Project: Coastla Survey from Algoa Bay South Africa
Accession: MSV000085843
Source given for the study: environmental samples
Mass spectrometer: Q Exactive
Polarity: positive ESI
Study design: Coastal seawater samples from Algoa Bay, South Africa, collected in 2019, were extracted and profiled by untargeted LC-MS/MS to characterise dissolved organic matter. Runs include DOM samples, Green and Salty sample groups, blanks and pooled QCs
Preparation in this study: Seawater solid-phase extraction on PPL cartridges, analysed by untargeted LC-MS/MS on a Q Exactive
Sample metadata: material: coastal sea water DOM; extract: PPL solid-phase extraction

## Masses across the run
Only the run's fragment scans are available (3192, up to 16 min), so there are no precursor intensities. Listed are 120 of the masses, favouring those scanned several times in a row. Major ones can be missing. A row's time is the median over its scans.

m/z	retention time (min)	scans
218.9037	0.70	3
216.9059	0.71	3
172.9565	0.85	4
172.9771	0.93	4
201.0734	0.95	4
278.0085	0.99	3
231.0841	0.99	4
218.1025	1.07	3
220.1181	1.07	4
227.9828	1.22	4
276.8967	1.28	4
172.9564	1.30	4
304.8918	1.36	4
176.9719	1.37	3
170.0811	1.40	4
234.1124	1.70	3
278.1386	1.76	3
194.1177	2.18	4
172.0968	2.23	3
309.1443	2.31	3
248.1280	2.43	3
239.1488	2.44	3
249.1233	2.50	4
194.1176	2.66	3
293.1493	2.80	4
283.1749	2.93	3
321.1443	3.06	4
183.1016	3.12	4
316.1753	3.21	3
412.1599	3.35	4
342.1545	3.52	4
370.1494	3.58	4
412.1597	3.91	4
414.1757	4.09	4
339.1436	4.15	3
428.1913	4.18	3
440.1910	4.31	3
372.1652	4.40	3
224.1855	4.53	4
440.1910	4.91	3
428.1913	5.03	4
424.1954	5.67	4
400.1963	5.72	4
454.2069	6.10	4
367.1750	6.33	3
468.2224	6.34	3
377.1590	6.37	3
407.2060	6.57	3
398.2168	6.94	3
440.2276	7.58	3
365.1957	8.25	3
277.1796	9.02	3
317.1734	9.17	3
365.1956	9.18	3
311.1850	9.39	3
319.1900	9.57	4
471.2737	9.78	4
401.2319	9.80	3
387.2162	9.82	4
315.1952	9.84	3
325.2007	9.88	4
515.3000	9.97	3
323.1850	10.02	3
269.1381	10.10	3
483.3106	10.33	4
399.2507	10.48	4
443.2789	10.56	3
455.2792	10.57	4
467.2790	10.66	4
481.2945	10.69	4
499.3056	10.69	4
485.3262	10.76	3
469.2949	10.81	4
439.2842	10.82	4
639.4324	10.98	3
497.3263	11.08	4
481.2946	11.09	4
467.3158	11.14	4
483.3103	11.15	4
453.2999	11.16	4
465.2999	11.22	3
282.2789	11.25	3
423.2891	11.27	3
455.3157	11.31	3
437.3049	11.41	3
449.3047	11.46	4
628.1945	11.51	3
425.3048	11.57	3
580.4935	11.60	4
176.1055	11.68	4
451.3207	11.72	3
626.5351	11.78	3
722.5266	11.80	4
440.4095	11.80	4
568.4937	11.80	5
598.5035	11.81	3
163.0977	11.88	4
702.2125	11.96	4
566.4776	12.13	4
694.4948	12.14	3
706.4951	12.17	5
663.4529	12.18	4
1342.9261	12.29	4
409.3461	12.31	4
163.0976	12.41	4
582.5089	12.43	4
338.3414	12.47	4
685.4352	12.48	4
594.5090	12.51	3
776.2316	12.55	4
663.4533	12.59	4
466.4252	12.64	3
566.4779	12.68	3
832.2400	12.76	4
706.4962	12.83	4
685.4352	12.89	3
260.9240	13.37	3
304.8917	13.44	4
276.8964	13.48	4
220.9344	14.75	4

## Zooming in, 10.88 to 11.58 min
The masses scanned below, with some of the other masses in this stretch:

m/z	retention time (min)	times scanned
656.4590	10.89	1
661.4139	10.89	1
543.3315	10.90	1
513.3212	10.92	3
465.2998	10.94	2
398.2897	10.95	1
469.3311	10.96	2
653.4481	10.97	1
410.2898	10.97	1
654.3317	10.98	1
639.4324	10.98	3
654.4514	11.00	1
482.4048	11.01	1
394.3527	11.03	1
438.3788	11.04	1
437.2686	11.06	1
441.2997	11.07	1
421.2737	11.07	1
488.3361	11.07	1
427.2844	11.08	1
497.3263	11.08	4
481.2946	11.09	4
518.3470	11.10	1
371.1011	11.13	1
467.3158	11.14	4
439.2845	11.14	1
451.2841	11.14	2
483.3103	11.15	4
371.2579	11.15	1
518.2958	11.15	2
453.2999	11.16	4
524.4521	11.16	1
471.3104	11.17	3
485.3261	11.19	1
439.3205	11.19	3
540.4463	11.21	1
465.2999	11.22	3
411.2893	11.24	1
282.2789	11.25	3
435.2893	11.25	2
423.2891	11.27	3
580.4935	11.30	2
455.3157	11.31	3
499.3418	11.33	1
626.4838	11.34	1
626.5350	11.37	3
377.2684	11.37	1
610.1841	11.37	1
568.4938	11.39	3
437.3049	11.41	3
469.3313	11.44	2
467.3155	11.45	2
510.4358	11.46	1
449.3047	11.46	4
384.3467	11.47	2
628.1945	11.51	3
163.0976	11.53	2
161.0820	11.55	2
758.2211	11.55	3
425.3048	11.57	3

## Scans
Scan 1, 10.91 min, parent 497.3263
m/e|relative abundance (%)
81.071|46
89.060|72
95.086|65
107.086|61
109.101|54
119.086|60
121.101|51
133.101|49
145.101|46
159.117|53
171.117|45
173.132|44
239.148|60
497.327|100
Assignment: Ion formula probably C31H45O5+. This scan alone may not settle the call.
Peak assignments: 81.071: C6H9+; 95.086: C7H11+; 107.086: C8H11+; 109.101: C8H13+; 119.086: C9H11+; 171.117: C13H15+; 173.132: C13H17+; 497.327: precursor

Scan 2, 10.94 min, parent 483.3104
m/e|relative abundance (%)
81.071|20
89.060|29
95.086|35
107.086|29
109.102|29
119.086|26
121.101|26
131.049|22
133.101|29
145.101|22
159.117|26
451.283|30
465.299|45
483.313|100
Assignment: Composition C30H43O5+; not identified further. This scan alone may not settle the call.
Peak assignments: 81.071: C6H9+; 95.086: C7H11+; 107.086: C8H11+; 109.102: C8H13+; 119.086: C9H11+; 131.049: C9H7O+; 451.283: C29H39O4+; 465.299: C30H41O4+; 483.313: precursor

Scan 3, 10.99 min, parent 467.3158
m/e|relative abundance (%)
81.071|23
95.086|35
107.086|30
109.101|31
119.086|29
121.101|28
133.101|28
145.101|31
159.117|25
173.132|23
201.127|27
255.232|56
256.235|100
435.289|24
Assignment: Mass differences fit CH4O to 435.289. By mass alone: 173.132 C13H17+, 119.086 C9H11+, 109.101 C8H13+, 107.086 C8H11+, 95.086 C7H11+.

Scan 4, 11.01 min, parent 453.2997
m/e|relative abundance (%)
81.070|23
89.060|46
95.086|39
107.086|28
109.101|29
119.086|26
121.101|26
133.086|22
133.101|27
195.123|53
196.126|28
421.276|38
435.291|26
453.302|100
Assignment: Ion formula probably C29H41O4+.
Peak assignments: 81.070: C6H9+; 95.086: C7H11+; 107.086: C8H11+; 109.101: C8H13+; 119.086: C9H11+; 453.302: precursor

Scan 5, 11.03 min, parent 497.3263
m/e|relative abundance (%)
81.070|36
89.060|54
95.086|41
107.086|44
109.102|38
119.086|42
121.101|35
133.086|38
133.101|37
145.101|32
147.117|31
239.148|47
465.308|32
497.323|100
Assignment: Ion formula probably C31H45O5+. This scan alone may not settle the call.
Peak assignments: 81.070: C6H9+; 95.086: C7H11+; 107.086: C8H11+; 109.102: C8H13+; 119.086: C9H11+; 147.117: C11H15+; 497.323: precursor

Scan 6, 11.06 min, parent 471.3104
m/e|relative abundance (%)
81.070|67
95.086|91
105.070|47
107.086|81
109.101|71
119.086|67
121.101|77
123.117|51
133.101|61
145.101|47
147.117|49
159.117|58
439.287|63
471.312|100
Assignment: Ion formula probably C29H43O5+.
Peak assignments: 81.070: C6H9+; 95.086: C7H11+; 105.070: C8H9+; 107.086: C8H11+; 109.101: C8H13+; 119.086: C9H11+; 123.117: C9H15+; 147.117: C11H15+; 471.312: precursor

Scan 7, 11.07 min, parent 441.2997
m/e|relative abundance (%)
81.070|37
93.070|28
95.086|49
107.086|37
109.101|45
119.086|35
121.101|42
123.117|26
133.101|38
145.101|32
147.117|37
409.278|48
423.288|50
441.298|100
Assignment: Composition C28H41O4+; not identified further.
Peak assignments: 81.070: C6H9+; 93.070: C7H9+; 95.086: C7H11+; 107.086: C8H11+; 109.101: C8H13+; 119.086: C9H11+; 123.117: C9H15+; 147.117: C11H15+; 423.288: C28H39O3+; 441.298: precursor

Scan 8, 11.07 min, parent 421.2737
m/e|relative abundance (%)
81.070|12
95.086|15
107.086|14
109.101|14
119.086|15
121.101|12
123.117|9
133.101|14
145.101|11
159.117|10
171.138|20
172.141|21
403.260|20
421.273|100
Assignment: Ion formula probably C28H37O3+. Another ion of the same compound would help confirm this.
Peak assignments: 81.070: C6H9+; 95.086: C7H11+; 107.086: C8H11+; 109.101: C8H13+; 119.086: C9H11+; 123.117: C9H15+; 171.138: C10H19O2+; 421.273: precursor

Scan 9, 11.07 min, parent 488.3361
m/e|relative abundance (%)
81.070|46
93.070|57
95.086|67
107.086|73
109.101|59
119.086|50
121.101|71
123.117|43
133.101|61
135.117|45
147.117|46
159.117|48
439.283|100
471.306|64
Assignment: Ion formula probably C29H46NO5+.
Peak assignments: 81.070: C6H9+; 93.070: C7H9+; 95.086: C7H11+; 107.086: C8H11+; 109.101: C8H13+; 119.086: C9H11+; 123.117: C9H15+; 135.117: C10H15+; 147.117: C11H15+; 439.283: C28H39O4+

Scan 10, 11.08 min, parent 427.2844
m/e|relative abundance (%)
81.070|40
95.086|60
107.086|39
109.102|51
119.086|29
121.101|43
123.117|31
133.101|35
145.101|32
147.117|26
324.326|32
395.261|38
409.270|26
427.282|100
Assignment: Level 3: related to the [M+H]+ ion of a known compound, CC1(C(=O)O)CCC2(C)CCC3(C)C(=C2C1)CC(=O)C1C2(C)CCC(=O)C(C)(C)C2CCC13C, with -C3H6 (-42.0470 Da). 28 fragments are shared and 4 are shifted. Likely C27H38O4, observed as [M+H]+. The formula is firmer than the structure.
Peak assignments: 81.070: C6H9+; 95.086: C7H11+; 107.086: C8H11+; 109.102: C8H13+; 119.086: C9H11+; 123.117: C9H15+; 147.117: C11H15+; 427.282: precursor

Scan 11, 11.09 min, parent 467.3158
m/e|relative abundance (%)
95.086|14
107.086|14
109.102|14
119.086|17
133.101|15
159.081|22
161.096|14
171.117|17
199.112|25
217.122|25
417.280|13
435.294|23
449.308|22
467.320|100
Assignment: By mass alone: 171.117 C13H15+, 119.086 C9H11+, 109.102 C8H13+, 107.086 C8H11+, 95.086 C7H11+.

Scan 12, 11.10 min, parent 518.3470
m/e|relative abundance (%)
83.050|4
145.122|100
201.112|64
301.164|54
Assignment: Precursor ion composition C30H48NO6+; no structure assigned.
Peak assignments: 83.050: C5H7O+; 145.122: C8H17O2+; 201.112: C10H17O4+; 301.164: C15H25O6+

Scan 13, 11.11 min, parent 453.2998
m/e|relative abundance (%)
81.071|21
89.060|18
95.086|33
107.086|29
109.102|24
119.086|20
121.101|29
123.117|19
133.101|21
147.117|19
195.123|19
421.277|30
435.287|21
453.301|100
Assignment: Ion formula probably C29H41O4+.
Peak assignments: 81.071: C6H9+; 95.086: C7H11+; 107.086: C8H11+; 109.102: C8H13+; 119.086: C9H11+; 123.117: C9H15+; 147.117: C11H15+; 453.301: precursor

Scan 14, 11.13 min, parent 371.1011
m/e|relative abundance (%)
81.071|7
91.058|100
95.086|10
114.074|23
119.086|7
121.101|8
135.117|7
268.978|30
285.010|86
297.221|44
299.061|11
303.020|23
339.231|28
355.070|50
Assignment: By mass alone: 135.117 C10H15+, 119.086 C9H11+, 95.086 C7H11+.

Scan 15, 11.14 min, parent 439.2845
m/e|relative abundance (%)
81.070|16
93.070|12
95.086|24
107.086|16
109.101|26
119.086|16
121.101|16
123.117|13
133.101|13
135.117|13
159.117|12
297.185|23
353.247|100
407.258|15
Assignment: Ion formula probably C28H39O4+. This scan alone may not settle the call.
Peak assignments: 81.070: C6H9+; 93.070: C7H9+; 95.086: C7H11+; 107.086: C8H11+; 109.101: C8H13+; 119.086: C9H11+; 123.117: C9H15+; 135.117: C10H15+; 297.185: C20H25O2+; 353.247: C24H33O2+; 407.258: C27H35O3+

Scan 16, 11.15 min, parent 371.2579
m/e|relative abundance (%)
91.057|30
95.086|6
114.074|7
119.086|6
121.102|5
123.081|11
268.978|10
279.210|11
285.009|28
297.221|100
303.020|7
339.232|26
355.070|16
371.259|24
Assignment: Composition C24H35O3+; not identified further.
Peak assignments: 95.086: C7H11+; 119.086: C9H11+; 279.210: C21H27+; 297.221: C21H29O+; 339.232: C23H31O2+; 371.259: precursor

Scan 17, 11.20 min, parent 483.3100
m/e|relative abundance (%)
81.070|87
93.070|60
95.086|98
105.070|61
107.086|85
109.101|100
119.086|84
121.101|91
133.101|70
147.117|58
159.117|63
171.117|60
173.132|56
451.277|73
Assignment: Composition C30H43O5+; not identified further.
Peak assignments: 81.070: C6H9+; 93.070: C7H9+; 95.086: C7H11+; 105.070: C8H9+; 107.086: C8H11+; 109.101: C8H13+; 119.086: C9H11+; 147.117: C11H15+; 171.117: C13H15+; 173.132: C13H17+

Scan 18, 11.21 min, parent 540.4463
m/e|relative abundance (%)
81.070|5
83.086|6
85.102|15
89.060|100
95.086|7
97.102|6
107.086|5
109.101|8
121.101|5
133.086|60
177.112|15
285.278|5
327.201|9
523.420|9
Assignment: Ion C28H62NO8+, likely [M+NH4]+ of C28H58O8; structure open.
Peak assignments: 81.070: C6H9+; 83.086: C6H11+; 85.102: C6H13+; 95.086: C7H11+; 97.102: C7H13+; 107.086: C8H11+; 109.101: C8H13+; 285.278: C18H37O2+; 327.201: C14H31O8+; 523.420: C28H59O8+
Chance of each structure for C28H58O8 [M+NH4]+: 52% CCCCCCCCCCCCCCOCCOCCOCCOCCOCCOCCOCCO; 48% none of these

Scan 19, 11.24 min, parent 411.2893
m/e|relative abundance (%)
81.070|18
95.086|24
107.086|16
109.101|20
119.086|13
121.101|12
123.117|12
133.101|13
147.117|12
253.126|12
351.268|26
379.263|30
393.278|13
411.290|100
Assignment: Ion formula probably C27H39O3+.
Peak assignments: 81.070: C6H9+; 95.086: C7H11+; 107.086: C8H11+; 109.101: C8H13+; 119.086: C9H11+; 123.117: C9H15+; 147.117: C11H15+; 351.268: C25H35O+; 379.263: C26H35O2+; 411.290: precursor

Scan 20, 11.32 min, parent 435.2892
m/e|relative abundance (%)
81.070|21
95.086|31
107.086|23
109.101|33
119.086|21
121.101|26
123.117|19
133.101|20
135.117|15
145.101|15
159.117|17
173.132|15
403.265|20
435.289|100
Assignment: Composition C29H39O3+; not identified further.
Peak assignments: 81.070: C6H9+; 95.086: C7H11+; 107.086: C8H11+; 109.101: C8H13+; 119.086: C9H11+; 123.117: C9H15+; 135.117: C10H15+; 173.132: C13H17+; 435.289: precursor

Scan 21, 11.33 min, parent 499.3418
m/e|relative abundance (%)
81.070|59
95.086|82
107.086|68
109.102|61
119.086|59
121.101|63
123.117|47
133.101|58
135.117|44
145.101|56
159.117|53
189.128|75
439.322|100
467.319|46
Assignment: Composition C31H47O5+; not identified further.
Peak assignments: 81.070: C6H9+; 95.086: C7H11+; 107.086: C8H11+; 109.102: C8H13+; 119.086: C9H11+; 123.117: C9H15+; 135.117: C10H15+; 189.128: C13H17O+; 439.322: C29H43O3+

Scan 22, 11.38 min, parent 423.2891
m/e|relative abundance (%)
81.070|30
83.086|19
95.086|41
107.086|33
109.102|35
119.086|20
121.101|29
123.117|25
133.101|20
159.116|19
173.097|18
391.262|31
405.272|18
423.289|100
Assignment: Composition C28H39O3+; not identified further.
Peak assignments: 81.070: C6H9+; 83.086: C6H11+; 95.086: C7H11+; 107.086: C8H11+; 109.102: C8H13+; 119.086: C9H11+; 123.117: C9H15+; 391.262: C27H35O2+; 423.289: precursor

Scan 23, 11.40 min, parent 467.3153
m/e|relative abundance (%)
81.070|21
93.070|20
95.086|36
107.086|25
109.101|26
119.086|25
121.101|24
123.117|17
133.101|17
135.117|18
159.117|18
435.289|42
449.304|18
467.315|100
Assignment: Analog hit: enoxolone | CC1(C(=O)O)CCC2(C)CCC3(C)C(=CC(=O)C4C5(C)CCC(O)C(C)(C)C5CCC43C)C2C1 | [M+H-H2O]+ | delta +13.9793 | +O -H2. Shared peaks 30, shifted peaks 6. That gives C30H43O4+. The formula is firmer than the structure.
Peak assignments: 81.070: C6H9+; 93.070: C7H9+; 95.086: C7H11+; 107.086: C8H11+; 109.101: C8H13+; 119.086: C9H11+; 123.117: C9H15+; 135.117: C10H15+; 449.304: C30H41O3+; 467.315: precursor

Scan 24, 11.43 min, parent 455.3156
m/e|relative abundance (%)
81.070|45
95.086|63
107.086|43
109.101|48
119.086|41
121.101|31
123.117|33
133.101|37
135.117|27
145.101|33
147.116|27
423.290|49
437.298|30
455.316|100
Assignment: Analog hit: enoxolone | CC1(C(=O)O)CCC2(C)CCC3(C)C(=CC(=O)C4C5(C)CCC(O)C(C)(C)C5CCC43C)C2C1 | [M+H-H2O]+ | delta +1.9793 | +O -CH2. 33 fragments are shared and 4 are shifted. That gives C29H43O4+. The scaffold is a hypothesis.
Peak assignments: 81.070: C6H9+; 95.086: C7H11+; 107.086: C8H11+; 109.101: C8H13+; 119.086: C9H11+; 123.117: C9H15+; 135.117: C10H15+; 147.116: C11H15+; 455.316: precursor

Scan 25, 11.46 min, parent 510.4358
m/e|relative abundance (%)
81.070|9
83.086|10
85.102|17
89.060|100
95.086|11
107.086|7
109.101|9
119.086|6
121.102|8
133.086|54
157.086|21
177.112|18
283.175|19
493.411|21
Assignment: Ion C27H60NO7+, likely [M+NH4]+ of C27H56O7; structure open. Likely class: Organooxygen compounds.
Peak assignments: 81.070: C6H9+; 83.086: C6H11+; 85.102: C6H13+; 95.086: C7H11+; 107.086: C8H11+; 109.101: C8H13+; 119.086: C9H11+; 283.175: C12H27O7+; 493.411: C27H57O7+
Chance of each structure for C27H56O7 [M+NH4]+: 52% CCCCCCCCCCCCCCCOCCOCCOCCOCCOCCOCCO; 48% none of these

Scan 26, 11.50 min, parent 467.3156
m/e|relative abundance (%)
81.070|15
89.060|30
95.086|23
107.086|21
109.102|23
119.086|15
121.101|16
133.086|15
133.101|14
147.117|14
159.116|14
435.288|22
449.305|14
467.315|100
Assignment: Composition C30H43O4+; not identified further.
Peak assignments: 81.070: C6H9+; 95.086: C7H11+; 107.086: C8H11+; 109.102: C8H13+; 119.086: C9H11+; 147.117: C11H15+; 449.305: C30H41O3+; 467.315: precursor

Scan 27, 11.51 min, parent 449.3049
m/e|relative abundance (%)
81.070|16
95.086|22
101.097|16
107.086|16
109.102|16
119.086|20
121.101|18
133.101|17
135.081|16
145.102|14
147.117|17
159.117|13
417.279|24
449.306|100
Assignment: Ion formula probably C30H41O3+.
Peak assignments: 81.070: C6H9+; 95.086: C7H11+; 101.097: C6H13O+; 107.086: C8H11+; 109.102: C8H13+; 119.086: C9H11+; 147.117: C11H15+; 417.279: C29H37O2+; 449.306: precursor

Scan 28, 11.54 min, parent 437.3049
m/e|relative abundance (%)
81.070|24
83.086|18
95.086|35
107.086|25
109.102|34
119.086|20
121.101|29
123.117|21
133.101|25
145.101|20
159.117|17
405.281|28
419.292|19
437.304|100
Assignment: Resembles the [M+H-H2O]+ spectrum of enoxolone (CC1(C(=O)O)CCC2(C)CCC3(C)C(=CC(=O)C4C5(C)CCC(O)C(C)(C)C5CCC43C)C2C1, m/z 453.3363); the precursor differs by -CH4. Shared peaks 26, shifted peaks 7. That gives C29H41O3+. Treat the relationship as a lead only.
Peak assignments: 81.070: C6H9+; 83.086: C6H11+; 95.086: C7H11+; 107.086: C8H11+; 109.102: C8H13+; 119.086: C9H11+; 123.117: C9H15+; 437.304: precursor

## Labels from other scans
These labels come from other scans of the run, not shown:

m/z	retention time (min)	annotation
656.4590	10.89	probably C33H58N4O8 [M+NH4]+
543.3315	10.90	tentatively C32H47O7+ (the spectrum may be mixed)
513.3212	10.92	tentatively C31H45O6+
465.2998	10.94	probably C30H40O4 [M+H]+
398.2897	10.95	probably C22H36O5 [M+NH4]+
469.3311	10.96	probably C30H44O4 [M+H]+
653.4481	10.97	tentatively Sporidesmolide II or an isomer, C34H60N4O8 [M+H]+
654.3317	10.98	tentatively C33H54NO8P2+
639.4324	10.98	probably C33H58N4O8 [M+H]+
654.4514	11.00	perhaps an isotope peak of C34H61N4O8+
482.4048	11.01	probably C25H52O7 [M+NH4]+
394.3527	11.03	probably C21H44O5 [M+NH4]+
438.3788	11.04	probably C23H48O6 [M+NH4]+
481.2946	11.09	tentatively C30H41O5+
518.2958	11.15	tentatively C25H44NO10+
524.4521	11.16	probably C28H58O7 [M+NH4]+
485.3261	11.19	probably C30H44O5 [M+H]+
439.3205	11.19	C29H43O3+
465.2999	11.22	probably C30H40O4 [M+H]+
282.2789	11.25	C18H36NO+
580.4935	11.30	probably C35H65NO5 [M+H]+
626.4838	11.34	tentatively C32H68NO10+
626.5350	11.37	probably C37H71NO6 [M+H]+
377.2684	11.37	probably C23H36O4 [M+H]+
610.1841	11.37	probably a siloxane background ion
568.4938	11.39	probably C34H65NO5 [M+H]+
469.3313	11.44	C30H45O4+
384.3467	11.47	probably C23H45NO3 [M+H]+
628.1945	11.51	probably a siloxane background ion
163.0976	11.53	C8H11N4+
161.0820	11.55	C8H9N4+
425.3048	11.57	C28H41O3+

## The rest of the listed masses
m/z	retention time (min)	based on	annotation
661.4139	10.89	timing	probably [M+Na]+ of the molecule that gives 656.4590 (C33H58N4O8)
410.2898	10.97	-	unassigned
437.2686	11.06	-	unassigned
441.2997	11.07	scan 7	C28H41O4+
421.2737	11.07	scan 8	tentatively C28H37O3+
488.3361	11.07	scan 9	tentatively C29H46NO5+
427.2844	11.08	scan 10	probably C27H38O4 [M+H]+
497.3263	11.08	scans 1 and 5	tentatively C31H45O5+
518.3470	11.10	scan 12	C30H48NO6+
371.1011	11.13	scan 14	unassigned
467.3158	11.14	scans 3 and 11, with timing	probably [M+H-H2O]+ of the molecule that gives 485.3261 (C30H44O5)
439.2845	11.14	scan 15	tentatively C28H39O4+
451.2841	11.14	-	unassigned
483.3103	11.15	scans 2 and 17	probably C30H43O5+
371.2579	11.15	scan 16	C24H35O3+
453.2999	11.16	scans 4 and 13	tentatively C29H41O4+
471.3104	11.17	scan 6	tentatively C29H43O5+
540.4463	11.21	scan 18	probably C28H58O8 [M+NH4]+, in a PEG-type series, so probably a contaminant
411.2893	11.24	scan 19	tentatively C27H39O3+
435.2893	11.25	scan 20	C29H39O3+
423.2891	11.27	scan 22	C28H39O3+
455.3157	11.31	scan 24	C29H43O4+
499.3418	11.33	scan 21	C31H47O5+
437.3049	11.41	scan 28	C29H41O3+
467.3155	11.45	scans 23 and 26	C30H43O4+
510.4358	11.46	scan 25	probably C27H56O7 [M+NH4]+
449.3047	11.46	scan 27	tentatively C30H41O3+
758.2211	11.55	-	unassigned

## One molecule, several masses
- At 10.89 min, 2 masses probably come from one molecule, C33H58N4O8: 656.4590 [M+NH4]+ and 661.4139 [M+Na]+.
- At 11.19 min, 2 masses probably come from one molecule, C30H44O5: 485.3261 [M+H]+ and 467.3158 [M+H-H2O]+.